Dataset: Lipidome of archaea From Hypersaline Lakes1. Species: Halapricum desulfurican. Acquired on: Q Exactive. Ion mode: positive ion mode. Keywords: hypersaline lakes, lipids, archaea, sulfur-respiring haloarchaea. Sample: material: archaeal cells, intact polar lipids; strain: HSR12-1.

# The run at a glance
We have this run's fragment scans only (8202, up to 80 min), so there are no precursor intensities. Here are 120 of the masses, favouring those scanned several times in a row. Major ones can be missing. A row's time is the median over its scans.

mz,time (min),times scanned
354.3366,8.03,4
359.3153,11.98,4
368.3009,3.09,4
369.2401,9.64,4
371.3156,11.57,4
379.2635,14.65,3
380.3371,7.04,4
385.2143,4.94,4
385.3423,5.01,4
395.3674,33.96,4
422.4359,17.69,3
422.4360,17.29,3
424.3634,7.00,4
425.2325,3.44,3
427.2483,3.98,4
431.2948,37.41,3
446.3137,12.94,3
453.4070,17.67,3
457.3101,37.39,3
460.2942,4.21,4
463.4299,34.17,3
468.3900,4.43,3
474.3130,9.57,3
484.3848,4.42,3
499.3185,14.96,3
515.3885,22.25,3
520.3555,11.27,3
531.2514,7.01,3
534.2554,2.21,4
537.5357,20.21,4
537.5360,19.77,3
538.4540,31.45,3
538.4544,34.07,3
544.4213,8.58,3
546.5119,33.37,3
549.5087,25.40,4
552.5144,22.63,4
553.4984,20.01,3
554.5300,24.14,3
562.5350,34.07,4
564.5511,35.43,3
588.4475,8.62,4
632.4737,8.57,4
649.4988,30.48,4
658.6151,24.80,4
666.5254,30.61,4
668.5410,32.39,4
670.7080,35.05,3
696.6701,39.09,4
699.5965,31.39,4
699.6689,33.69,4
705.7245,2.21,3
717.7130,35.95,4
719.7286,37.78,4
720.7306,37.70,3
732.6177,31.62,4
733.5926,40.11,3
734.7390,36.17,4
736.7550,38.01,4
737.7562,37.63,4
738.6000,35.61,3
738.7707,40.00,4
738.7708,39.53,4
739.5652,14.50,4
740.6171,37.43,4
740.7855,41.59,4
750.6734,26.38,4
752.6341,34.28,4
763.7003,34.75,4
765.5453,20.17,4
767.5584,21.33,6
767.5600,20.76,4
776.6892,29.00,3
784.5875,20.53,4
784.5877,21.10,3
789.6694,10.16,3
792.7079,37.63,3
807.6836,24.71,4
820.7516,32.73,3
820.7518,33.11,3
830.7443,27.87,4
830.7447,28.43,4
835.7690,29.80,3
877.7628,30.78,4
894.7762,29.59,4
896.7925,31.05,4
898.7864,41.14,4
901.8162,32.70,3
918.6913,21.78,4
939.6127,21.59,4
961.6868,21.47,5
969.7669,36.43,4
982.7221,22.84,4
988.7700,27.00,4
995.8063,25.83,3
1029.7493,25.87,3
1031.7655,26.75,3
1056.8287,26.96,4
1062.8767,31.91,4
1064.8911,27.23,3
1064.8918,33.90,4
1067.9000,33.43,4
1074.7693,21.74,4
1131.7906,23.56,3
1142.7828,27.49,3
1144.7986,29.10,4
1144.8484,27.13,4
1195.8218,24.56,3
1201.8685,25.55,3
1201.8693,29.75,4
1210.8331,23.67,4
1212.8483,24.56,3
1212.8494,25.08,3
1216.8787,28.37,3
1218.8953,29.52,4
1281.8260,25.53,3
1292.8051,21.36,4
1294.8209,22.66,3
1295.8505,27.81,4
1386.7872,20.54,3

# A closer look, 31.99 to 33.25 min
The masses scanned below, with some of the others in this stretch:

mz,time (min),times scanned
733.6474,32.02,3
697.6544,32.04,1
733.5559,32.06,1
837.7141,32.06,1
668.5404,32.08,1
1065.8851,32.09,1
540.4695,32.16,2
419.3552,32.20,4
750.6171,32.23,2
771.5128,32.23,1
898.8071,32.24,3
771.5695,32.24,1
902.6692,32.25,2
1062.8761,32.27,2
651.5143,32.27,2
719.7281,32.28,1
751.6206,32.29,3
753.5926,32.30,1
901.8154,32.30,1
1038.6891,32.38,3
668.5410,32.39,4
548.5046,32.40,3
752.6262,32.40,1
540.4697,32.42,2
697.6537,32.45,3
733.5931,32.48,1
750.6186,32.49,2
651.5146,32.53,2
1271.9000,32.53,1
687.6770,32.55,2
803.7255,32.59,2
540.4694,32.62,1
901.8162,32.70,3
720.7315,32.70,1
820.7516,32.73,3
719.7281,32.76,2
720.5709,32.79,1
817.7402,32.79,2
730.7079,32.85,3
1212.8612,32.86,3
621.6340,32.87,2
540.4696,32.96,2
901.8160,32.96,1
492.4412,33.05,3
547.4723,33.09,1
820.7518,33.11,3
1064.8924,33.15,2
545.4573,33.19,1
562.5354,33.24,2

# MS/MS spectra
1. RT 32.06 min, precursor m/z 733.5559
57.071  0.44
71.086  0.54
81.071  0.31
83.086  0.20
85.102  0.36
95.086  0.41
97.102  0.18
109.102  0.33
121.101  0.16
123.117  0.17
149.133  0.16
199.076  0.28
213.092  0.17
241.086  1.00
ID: Ion formula probably C51H73O3+. Another ion of the same compound would help confirm this.
Peak formulas, by exact mass:
57.071 C4H9+
71.086 C5H11+
81.071 C6H9+
83.086 C6H11+
85.102 C6H13+
95.086 C7H11+
97.102 C7H13+
109.102 C8H13+
121.101 C9H13+
123.117 C9H15+
149.133 C11H17+
199.076 C13H11O2+
213.092 C14H13O2+

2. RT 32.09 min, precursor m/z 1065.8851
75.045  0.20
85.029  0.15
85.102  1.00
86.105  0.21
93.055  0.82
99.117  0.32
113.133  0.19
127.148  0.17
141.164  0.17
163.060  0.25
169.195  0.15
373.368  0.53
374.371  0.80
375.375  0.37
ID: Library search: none. No formula scored well. By mass alone: 169.195 C12H25+, 127.148 C9H19+, 113.133 C8H17+, 99.117 C7H15+, 93.055 C3H9O3+, 85.102 C6H13+, 85.029 C4H5O2+, 75.045 C3H7O2+.

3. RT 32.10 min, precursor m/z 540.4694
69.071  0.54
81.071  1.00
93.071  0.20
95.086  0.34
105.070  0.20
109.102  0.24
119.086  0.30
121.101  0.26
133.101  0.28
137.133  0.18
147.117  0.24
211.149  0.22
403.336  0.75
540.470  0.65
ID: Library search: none. No formula scored well. By mass alone: 137.133 C10H17+, 121.101 C9H13+, 119.086 C9H11+, 109.102 C8H13+, 105.070 C8H9+, 95.086 C7H11+, 93.071 C7H9+, 81.071 C6H9+.

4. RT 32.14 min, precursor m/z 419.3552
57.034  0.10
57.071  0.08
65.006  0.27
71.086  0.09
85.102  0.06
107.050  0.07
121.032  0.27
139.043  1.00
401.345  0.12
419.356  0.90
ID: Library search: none. Formula candidates: C24H51O3S+ 0.08. By mass alone: 107.050 C7H7O+, 85.102 C6H13+.

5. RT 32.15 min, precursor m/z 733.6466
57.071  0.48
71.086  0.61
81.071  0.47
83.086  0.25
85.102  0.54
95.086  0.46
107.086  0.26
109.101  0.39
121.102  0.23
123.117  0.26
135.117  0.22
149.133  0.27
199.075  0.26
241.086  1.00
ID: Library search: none. No formula scored well. By mass alone: 149.133 C11H17+, 135.117 C10H15+, 121.102 C9H13+, 109.101 C8H13+, 107.086 C8H11+, 95.086 C7H11+, 85.102 C6H13+, 83.086 C6H11+, 81.071 C6H9+, 71.086 C5H11+.

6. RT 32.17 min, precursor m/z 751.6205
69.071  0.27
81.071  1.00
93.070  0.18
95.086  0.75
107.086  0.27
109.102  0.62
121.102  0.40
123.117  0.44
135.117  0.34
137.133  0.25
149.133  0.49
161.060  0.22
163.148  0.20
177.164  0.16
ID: Ion formula probably C52H80NO2+. The selected precursor is its M+1 isotope peak.

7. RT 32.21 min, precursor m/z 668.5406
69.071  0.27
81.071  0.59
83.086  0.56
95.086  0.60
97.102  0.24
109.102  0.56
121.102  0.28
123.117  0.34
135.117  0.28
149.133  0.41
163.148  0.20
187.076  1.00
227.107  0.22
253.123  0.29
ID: C46H70NO2+; most likely C46H66O2 as [M+NH4]+. No structure assigned. Class: Prenol lipids.
Structure candidates for C46H66O2 [M+NH4]+, most likely first:
Menaquinone MK-7(VII-H2), CC(=CCCC(C)=CCCC(C)=CCC1=C(C)C(=O)c2ccccc2C1=O)CCC=C(C)CCC=C(C)CCC=C(C)CCCC(C)C, p=16%
not listed, p=84%
Peak formulas, by exact mass:
69.071 C5H9+
81.071 C6H9+
83.086 C6H11+
95.086 C7H11+
97.102 C7H13+
109.102 C8H13+
121.102 C9H13+
123.117 C9H15+
135.117 C10H15+
149.133 C11H17+
163.148 C12H19+
187.076 C12H11O2+
253.123 C17H17O2+

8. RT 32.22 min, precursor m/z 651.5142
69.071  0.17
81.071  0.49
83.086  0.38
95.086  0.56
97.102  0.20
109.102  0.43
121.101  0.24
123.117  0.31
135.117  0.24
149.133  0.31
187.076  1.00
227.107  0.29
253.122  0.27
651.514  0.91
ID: C46H67O2+; most likely C46H66O2 as [M+H]+. No structure assigned. Class: Prenol lipids.
Structure candidates for C46H66O2 [M+H]+, most likely first:
menaquinol-7, CC(C)=CCCC(C)=CCCC(C)=CCCC(C)=CCCC(C)=CCCC(C)=CCCC(C)=CCc1c(C)c(O)c2ccccc2c1O, p=49%
COc1cc(CC=C(C)CCC=C(C)CCC=C(C)CCC=C(C)CCC=C(C)CCC=C(C)CCC=C(C)C)c(O)c2ccccc12, p=3%
not listed, p=48%
Peak formulas, by exact mass:
69.071 C5H9+
81.071 C6H9+
83.086 C6H11+
95.086 C7H11+
97.102 C7H13+
109.102 C8H13+
121.101 C9H13+
123.117 C9H15+
135.117 C10H15+
149.133 C11H17+
187.076 C12H11O2+
227.107 C15H15O2+
651.514 C46H67O2+ (precursor)

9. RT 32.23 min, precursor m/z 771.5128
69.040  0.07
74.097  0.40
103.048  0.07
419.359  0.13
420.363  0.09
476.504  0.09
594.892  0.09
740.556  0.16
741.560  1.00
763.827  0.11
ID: Ion formula probably C51H72KO3+. Another ion of the same compound would help confirm this.

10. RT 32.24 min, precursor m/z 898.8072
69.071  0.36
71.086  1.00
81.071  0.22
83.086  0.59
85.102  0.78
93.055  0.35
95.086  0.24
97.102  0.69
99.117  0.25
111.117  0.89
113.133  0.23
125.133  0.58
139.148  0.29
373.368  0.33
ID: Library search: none. No formula scored well. By mass alone: 125.133 C9H17+, 113.133 C8H17+, 111.117 C8H15+, 99.117 C7H15+, 97.102 C7H13+, 95.086 C7H11+, 93.055 C3H9O3+, 85.102 C6H13+, 83.086 C6H11+, 81.071 C6H9+, 71.086 C5H11+, 69.071 C5H9+.

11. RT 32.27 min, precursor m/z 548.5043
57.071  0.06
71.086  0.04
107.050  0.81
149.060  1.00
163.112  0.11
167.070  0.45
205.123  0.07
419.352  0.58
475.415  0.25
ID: Likely Irganox 1076, CCCCCCCCCCCCCCCCCCOC(=O)CCc1cc(C(C)(C)C)c(O)c(C(C)(C)C)c1 or a close isomer (C35H62O3, [M+NH4]+). Class: Fatty Acyls.
Peak formulas, by exact mass:
57.071 C4H9+
71.086 C5H11+
107.050 C7H7O+
149.060 C9H9O2+
163.112 C11H15O+
167.070 C9H11O3+
205.123 C13H17O2+

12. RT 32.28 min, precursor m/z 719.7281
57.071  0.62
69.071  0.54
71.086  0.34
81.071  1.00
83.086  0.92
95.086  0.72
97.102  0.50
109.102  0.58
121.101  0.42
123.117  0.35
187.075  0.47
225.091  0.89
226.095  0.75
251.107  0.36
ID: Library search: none. No formula scored well. By mass alone: 123.117 C9H15+, 109.102 C8H13+, 97.102 C7H13+, 95.086 C7H11+, 83.086 C6H11+, 81.071 C6H9+, 71.086 C5H11+.

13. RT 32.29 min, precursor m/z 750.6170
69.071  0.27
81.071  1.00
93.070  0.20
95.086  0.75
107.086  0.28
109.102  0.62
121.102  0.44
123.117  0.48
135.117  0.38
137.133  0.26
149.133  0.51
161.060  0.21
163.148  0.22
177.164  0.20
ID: C52H80NO2+; most likely C52H76O2 as [M+NH4]+. No structure assigned. Class: Prenol lipids.
Structure candidates for C52H76O2 [M+NH4]+, most likely first:
Methylmenaquinone MMK-8(VIII-H2), CC(=CCCC(C)=CCCC(C)=CCCC(C)=CCC1=C(C)C(=O)c2c(C)cccc2C1=O)CCC=C(C)CCC=C(C)CCC=C(C)CCCC(C)C, p=11%
not listed, p=89%
Peak formulas, by exact mass:
69.071 C5H9+
81.071 C6H9+
93.070 C7H9+
95.086 C7H11+
107.086 C8H11+
109.102 C8H13+
121.102 C9H13+
123.117 C9H15+
135.117 C10H15+
137.133 C10H17+
149.133 C11H17+
161.060 C10H9O2+
163.148 C12H19+
177.164 C13H21+

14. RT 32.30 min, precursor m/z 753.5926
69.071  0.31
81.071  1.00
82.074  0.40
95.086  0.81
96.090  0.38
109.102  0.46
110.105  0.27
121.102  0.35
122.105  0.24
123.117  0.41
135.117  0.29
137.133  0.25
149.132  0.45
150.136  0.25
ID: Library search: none. No formula scored well. By mass alone: 137.133 C10H17+, 135.117 C10H15+, 123.117 C9H15+, 121.102 C9H13+, 109.102 C8H13+, 95.086 C7H11+, 81.071 C6H9+.

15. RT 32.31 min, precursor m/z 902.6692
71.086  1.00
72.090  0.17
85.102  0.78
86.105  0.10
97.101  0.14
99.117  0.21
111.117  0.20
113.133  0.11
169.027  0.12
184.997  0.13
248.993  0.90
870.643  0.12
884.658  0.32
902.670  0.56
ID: C47H99O11P2+; most likely C47H98O11P2 as [M+H]+. No structure assigned. The selected precursor is its M+1 isotope peak.

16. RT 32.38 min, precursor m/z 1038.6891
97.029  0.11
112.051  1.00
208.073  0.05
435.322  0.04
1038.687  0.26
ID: Tentatively CDP-2,3-bis-O-(phytanyl)-glycerol, CC(C)CCCC(C)CCCC(C)CCCC(C)CCOCC(COP(=O)(O)OP(=O)(O)OCC1OC(n2ccc(N)nc2=O)C(O)C1O)OCCC(C)CCCC(C)CCCC(C)CCCC(C)C or a related isomer (C52H101N3O13P2, [M+H]+).
Structure candidates for C52H101N3O13P2 [M+H]+, most likely first:
CDP-2,3-bis-O-(phytanyl)-glycerol, CC(C)CCCC(C)CCCC(C)CCCC(C)CCOCC(COP(=O)(O)OP(=O)(O)OCC1OC(n2ccc(N)nc2=O)C(O)C1O)OCCC(C)CCCC(C)CCCC(C)CCCC(C)C, p=35%
not listed, p=65%
Peak formulas, by exact mass:
97.029 C5H5O2+
112.051 C4H6N3O+
208.073 C9H10N3O3+
1038.687 C52H102N3O13P2+ (precursor)

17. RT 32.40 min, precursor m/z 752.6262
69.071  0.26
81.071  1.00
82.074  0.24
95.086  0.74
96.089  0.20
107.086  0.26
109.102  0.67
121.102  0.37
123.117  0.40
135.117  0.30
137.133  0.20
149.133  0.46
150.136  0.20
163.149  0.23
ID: Ion formula probably C52H80NO2+. The selected precursor is its M+2 isotope peak.

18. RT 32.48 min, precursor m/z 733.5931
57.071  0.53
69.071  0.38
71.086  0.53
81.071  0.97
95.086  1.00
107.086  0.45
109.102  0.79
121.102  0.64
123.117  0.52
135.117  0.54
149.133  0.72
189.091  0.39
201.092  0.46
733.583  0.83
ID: C52H77O2+; most likely C52H76O2 as [M+H]+. No structure assigned. Class: Prenol lipids.
Peak formulas, by exact mass:
57.071 C4H9+
69.071 C5H9+
71.086 C5H11+
81.071 C6H9+
95.086 C7H11+
107.086 C8H11+
109.102 C8H13+
121.102 C9H13+
123.117 C9H15+
135.117 C10H15+
149.133 C11H17+
189.091 C12H13O2+
201.092 C13H13O2+

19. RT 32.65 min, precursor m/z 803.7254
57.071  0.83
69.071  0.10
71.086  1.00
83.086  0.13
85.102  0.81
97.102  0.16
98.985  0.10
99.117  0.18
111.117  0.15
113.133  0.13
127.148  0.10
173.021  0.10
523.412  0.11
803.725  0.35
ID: Ion formula probably C48H100O6P+.
Peak formulas, by exact mass:
57.071 C4H9+
69.071 C5H9+
71.086 C5H11+
83.086 C6H11+
85.102 C6H13+
97.102 C7H13+
98.985 H4O4P+
99.117 C7H15+
111.117 C8H15+
113.133 C8H17+
127.148 C9H19+
173.021 C3H10O6P+
803.725 C48H100O6P+ (precursor)

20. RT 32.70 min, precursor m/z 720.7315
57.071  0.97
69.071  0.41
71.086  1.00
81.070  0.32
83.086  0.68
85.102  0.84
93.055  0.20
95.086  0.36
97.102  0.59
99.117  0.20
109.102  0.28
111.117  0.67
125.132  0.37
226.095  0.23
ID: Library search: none. No formula scored well. By mass alone: 111.117 C8H15+, 109.102 C8H13+, 99.117 C7H15+, 97.102 C7H13+, 95.086 C7H11+, 93.055 C3H9O3+, 85.102 C6H13+, 83.086 C6H11+, 81.070 C6H9+.

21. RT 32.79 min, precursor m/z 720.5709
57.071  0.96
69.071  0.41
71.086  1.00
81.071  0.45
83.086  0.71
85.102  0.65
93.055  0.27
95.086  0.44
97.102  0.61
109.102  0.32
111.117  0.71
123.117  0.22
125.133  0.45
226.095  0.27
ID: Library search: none. No formula scored well. By mass alone: 125.133 C9H17+, 123.117 C9H15+, 111.117 C8H15+, 109.102 C8H13+, 97.102 C7H13+, 95.086 C7H11+, 93.055 C3H9O3+, 85.102 C6H13+, 83.086 C6H11+, 81.071 C6H9+.

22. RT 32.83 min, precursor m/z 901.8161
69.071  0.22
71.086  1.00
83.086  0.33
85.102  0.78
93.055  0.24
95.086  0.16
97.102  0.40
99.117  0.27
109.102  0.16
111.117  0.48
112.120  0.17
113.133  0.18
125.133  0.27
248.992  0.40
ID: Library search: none. No formula scored well. By mass alone: 125.133 C9H17+, 113.133 C8H17+, 111.117 C8H15+, 109.102 C8H13+, 99.117 C7H15+, 97.102 C7H13+, 95.086 C7H11+, 93.055 C3H9O3+, 85.102 C6H13+, 83.086 C6H11+, 71.086 C5H11+, 69.071 C5H9+.

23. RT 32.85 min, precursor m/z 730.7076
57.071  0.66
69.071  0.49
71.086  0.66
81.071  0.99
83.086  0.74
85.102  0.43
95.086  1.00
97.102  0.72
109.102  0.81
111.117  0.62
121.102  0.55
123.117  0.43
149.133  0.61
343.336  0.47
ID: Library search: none. Formula candidates: C48H92NO3+ 0.76. Assuming C48H92NO3+: peaks explained: 149.133 C11H17+, 123.117 C9H15+, 121.102 C9H13+, 111.117 C8H15+, 109.102 C8H13+, 97.102 C7H13+, 95.086 C7H11+, 85.102 C6H13+, 83.086 C6H11+, 81.071 C6H9+, 71.086 C5H11+, 69.071 C5H9+, 57.071 C4H9+.

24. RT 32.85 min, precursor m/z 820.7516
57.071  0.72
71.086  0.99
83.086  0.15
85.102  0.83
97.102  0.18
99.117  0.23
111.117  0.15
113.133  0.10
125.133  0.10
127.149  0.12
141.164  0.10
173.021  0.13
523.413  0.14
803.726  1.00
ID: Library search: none. No formula scored well. By mass alone: 127.149 C9H19+, 125.133 C9H17+, 113.133 C8H17+, 111.117 C8H15+, 99.117 C7H15+, 97.102 C7H13+, 85.102 C6H13+, 83.086 C6H11+, 71.086 C5H11+.

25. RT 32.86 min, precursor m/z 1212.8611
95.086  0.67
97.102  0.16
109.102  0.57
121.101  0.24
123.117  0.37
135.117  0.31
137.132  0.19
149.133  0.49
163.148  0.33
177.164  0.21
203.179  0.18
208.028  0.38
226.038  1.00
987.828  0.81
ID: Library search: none. No formula scored well. By mass alone: 123.117 C9H15+, 121.101 C9H13+, 109.102 C8H13+, 97.102 C7H13+, 95.086 C7H11+.

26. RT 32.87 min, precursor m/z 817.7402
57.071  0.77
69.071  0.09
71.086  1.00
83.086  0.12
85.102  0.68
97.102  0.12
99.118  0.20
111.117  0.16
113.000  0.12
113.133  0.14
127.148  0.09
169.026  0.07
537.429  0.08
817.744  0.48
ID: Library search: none. No formula scored well. By mass alone: 113.133 C8H17+, 111.117 C8H15+, 99.118 C7H15+, 97.102 C7H13+, 85.102 C6H13+, 83.086 C6H11+.

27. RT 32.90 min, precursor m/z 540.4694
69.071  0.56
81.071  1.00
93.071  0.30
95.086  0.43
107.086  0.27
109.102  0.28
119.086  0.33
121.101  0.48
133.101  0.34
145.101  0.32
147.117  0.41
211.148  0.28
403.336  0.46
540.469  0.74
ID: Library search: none. No formula scored well. By mass alone: 145.101 C11H13+, 133.101 C10H13+, 121.101 C9H13+, 119.086 C9H11+, 109.102 C8H13+, 107.086 C8H11+, 95.086 C7H11+, 93.071 C7H9+, 81.071 C6H9+.

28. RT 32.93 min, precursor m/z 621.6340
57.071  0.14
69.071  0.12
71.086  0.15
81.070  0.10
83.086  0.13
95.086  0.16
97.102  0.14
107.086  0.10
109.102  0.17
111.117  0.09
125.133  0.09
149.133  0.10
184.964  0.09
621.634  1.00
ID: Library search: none. Formula candidates: C45H81+ 0.43. By mass alone: 125.133 C9H17+, 111.117 C8H15+, 109.102 C8H13+, 107.086 C8H11+, 97.102 C7H13+, 95.086 C7H11+, 83.086 C6H11+, 81.070 C6H9+, 71.086 C5H11+.

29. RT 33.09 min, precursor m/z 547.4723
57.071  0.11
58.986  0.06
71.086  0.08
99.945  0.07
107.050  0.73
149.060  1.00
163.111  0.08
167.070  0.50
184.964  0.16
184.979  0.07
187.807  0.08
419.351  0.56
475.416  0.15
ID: Ion formula C35H63O4+; adduct and structure open. Class: Fatty Acyls.
Peak formulas, by exact mass:
57.071 C4H9+
71.086 C5H11+
107.050 C7H7O+
149.060 C9H9O2+
167.070 C9H11O3+
475.416 C31H55O3+ loss of C4H8O

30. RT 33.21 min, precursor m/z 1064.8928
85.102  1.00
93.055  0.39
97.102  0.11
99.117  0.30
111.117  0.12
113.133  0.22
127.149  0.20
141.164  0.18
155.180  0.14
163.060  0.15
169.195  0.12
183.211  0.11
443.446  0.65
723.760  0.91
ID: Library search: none. No formula scored well. By mass alone: 141.164 C10H21+, 127.149 C9H19+, 113.133 C8H17+, 111.117 C8H15+, 99.117 C7H15+, 97.102 C7H13+, 93.055 C3H9O3+, 85.102 C6H13+.

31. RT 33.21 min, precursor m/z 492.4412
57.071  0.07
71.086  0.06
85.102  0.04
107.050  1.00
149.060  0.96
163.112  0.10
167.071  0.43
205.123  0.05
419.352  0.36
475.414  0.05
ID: Tentatively octadecyl 3-(3-tert-butyl-4-hydroxyphenyl)propanoate, CCCCCCCCCCCCCCCCCCOC(=O)CCc1ccc(O)c(C(C)(C)C)c1 or a related isomer (C31H54O3, [M+NH4]+). Class: Fatty Acyls.
Structure candidates for C31H54O3 [M+NH4]+, most likely first:
octadecyl 3-(3-tert-butyl-4-hydroxyphenyl)propanoate, CCCCCCCCCCCCCCCCCCOC(=O)CCc1ccc(O)c(C(C)(C)C)c1, p=41%
tetradecyl 3-(3,5-ditert-butyl-4-hydroxyphenyl)propanoate, CCCCCCCCCCCCCCOC(=O)CCc1cc(C(C)(C)C)c(O)c(C(C)(C)C)c1, p=4%
not listed, p=55%
Peak formulas, by exact mass:
57.071 C4H9+
71.086 C5H11+
85.102 C6H13+
107.050 C7H7O+
149.060 C9H9O2+
163.112 C11H15O+
167.071 C9H11O3+
205.123 C13H17O2+

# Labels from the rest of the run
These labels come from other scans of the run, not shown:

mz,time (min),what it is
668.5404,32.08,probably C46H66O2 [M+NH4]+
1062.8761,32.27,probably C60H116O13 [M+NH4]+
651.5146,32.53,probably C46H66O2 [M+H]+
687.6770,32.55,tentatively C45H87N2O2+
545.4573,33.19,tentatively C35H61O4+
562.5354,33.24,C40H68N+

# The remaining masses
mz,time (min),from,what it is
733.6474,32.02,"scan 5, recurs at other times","unknown (perhaps background, or a peak's tail)"
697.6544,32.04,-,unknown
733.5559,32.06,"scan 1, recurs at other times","tentatively C51H73O3+ (perhaps background, or a peak's tail)"
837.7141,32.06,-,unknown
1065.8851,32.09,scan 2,unknown
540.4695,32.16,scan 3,unknown
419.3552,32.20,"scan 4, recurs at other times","unknown (perhaps background, or a peak's tail)"
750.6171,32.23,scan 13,probably C52H76O2 [M+NH4]+
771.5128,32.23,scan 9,tentatively C51H72KO3+
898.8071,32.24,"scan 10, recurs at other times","unknown (perhaps background, or a peak's tail)"
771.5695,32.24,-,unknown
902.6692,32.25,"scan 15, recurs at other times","perhaps an isotope peak of C47H99O11P2+ (perhaps background, or a peak's tail)"
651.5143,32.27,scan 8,probably C46H66O2 [M+H]+
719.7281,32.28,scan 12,unknown
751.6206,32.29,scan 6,perhaps an isotope peak of C52H80NO2+
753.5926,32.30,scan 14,unknown
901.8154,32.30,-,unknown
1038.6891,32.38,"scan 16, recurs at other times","tentatively CDP-2,3-bis-O-(phytanyl)-glycerol or an isomer, C52H101N3O13P2 [M+H]+ (perhaps background, or a peak's tail)"
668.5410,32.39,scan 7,probably C46H66O2 [M+NH4]+
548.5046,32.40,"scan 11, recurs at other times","likely Irganox 1076 or an isomer, C35H62O3 [M+NH4]+, usually a lab contaminant (perhaps background, or a peak's tail)"
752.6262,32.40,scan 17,perhaps an isotope peak of C52H80NO2+
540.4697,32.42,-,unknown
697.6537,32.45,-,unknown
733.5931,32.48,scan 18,probably C52H76O2 [M+H]+
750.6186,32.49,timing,probably [M+NH4]+ of the molecule that gives 733.5931 (C52H76O2)
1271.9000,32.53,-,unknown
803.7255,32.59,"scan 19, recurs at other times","tentatively C48H100O6P+ (perhaps background, or a peak's tail)"
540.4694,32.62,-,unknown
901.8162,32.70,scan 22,unknown
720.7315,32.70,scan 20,unknown
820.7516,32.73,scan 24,unknown
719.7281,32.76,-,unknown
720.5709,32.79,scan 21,unknown
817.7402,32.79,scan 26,unknown
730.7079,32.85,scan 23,unknown
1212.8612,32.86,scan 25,unknown
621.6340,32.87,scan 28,unknown
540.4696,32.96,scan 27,unknown
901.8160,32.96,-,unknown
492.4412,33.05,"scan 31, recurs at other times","tentatively octadecyl 3-(3-tert-butyl-4-hydroxyphenyl)propanoate or an isomer, C31H54O3 [M+NH4]+, usually a lab contaminant (perhaps background, or a peak's tail)"
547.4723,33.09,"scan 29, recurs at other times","C35H63O4+ (perhaps background, or a peak's tail)"
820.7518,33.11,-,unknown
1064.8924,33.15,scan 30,unknown

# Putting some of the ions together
- At 32.48 min, 2 masses probably come from one molecule, C52H76O2: 733.5931 [M+H]+ and 750.6186 [M+NH4]+.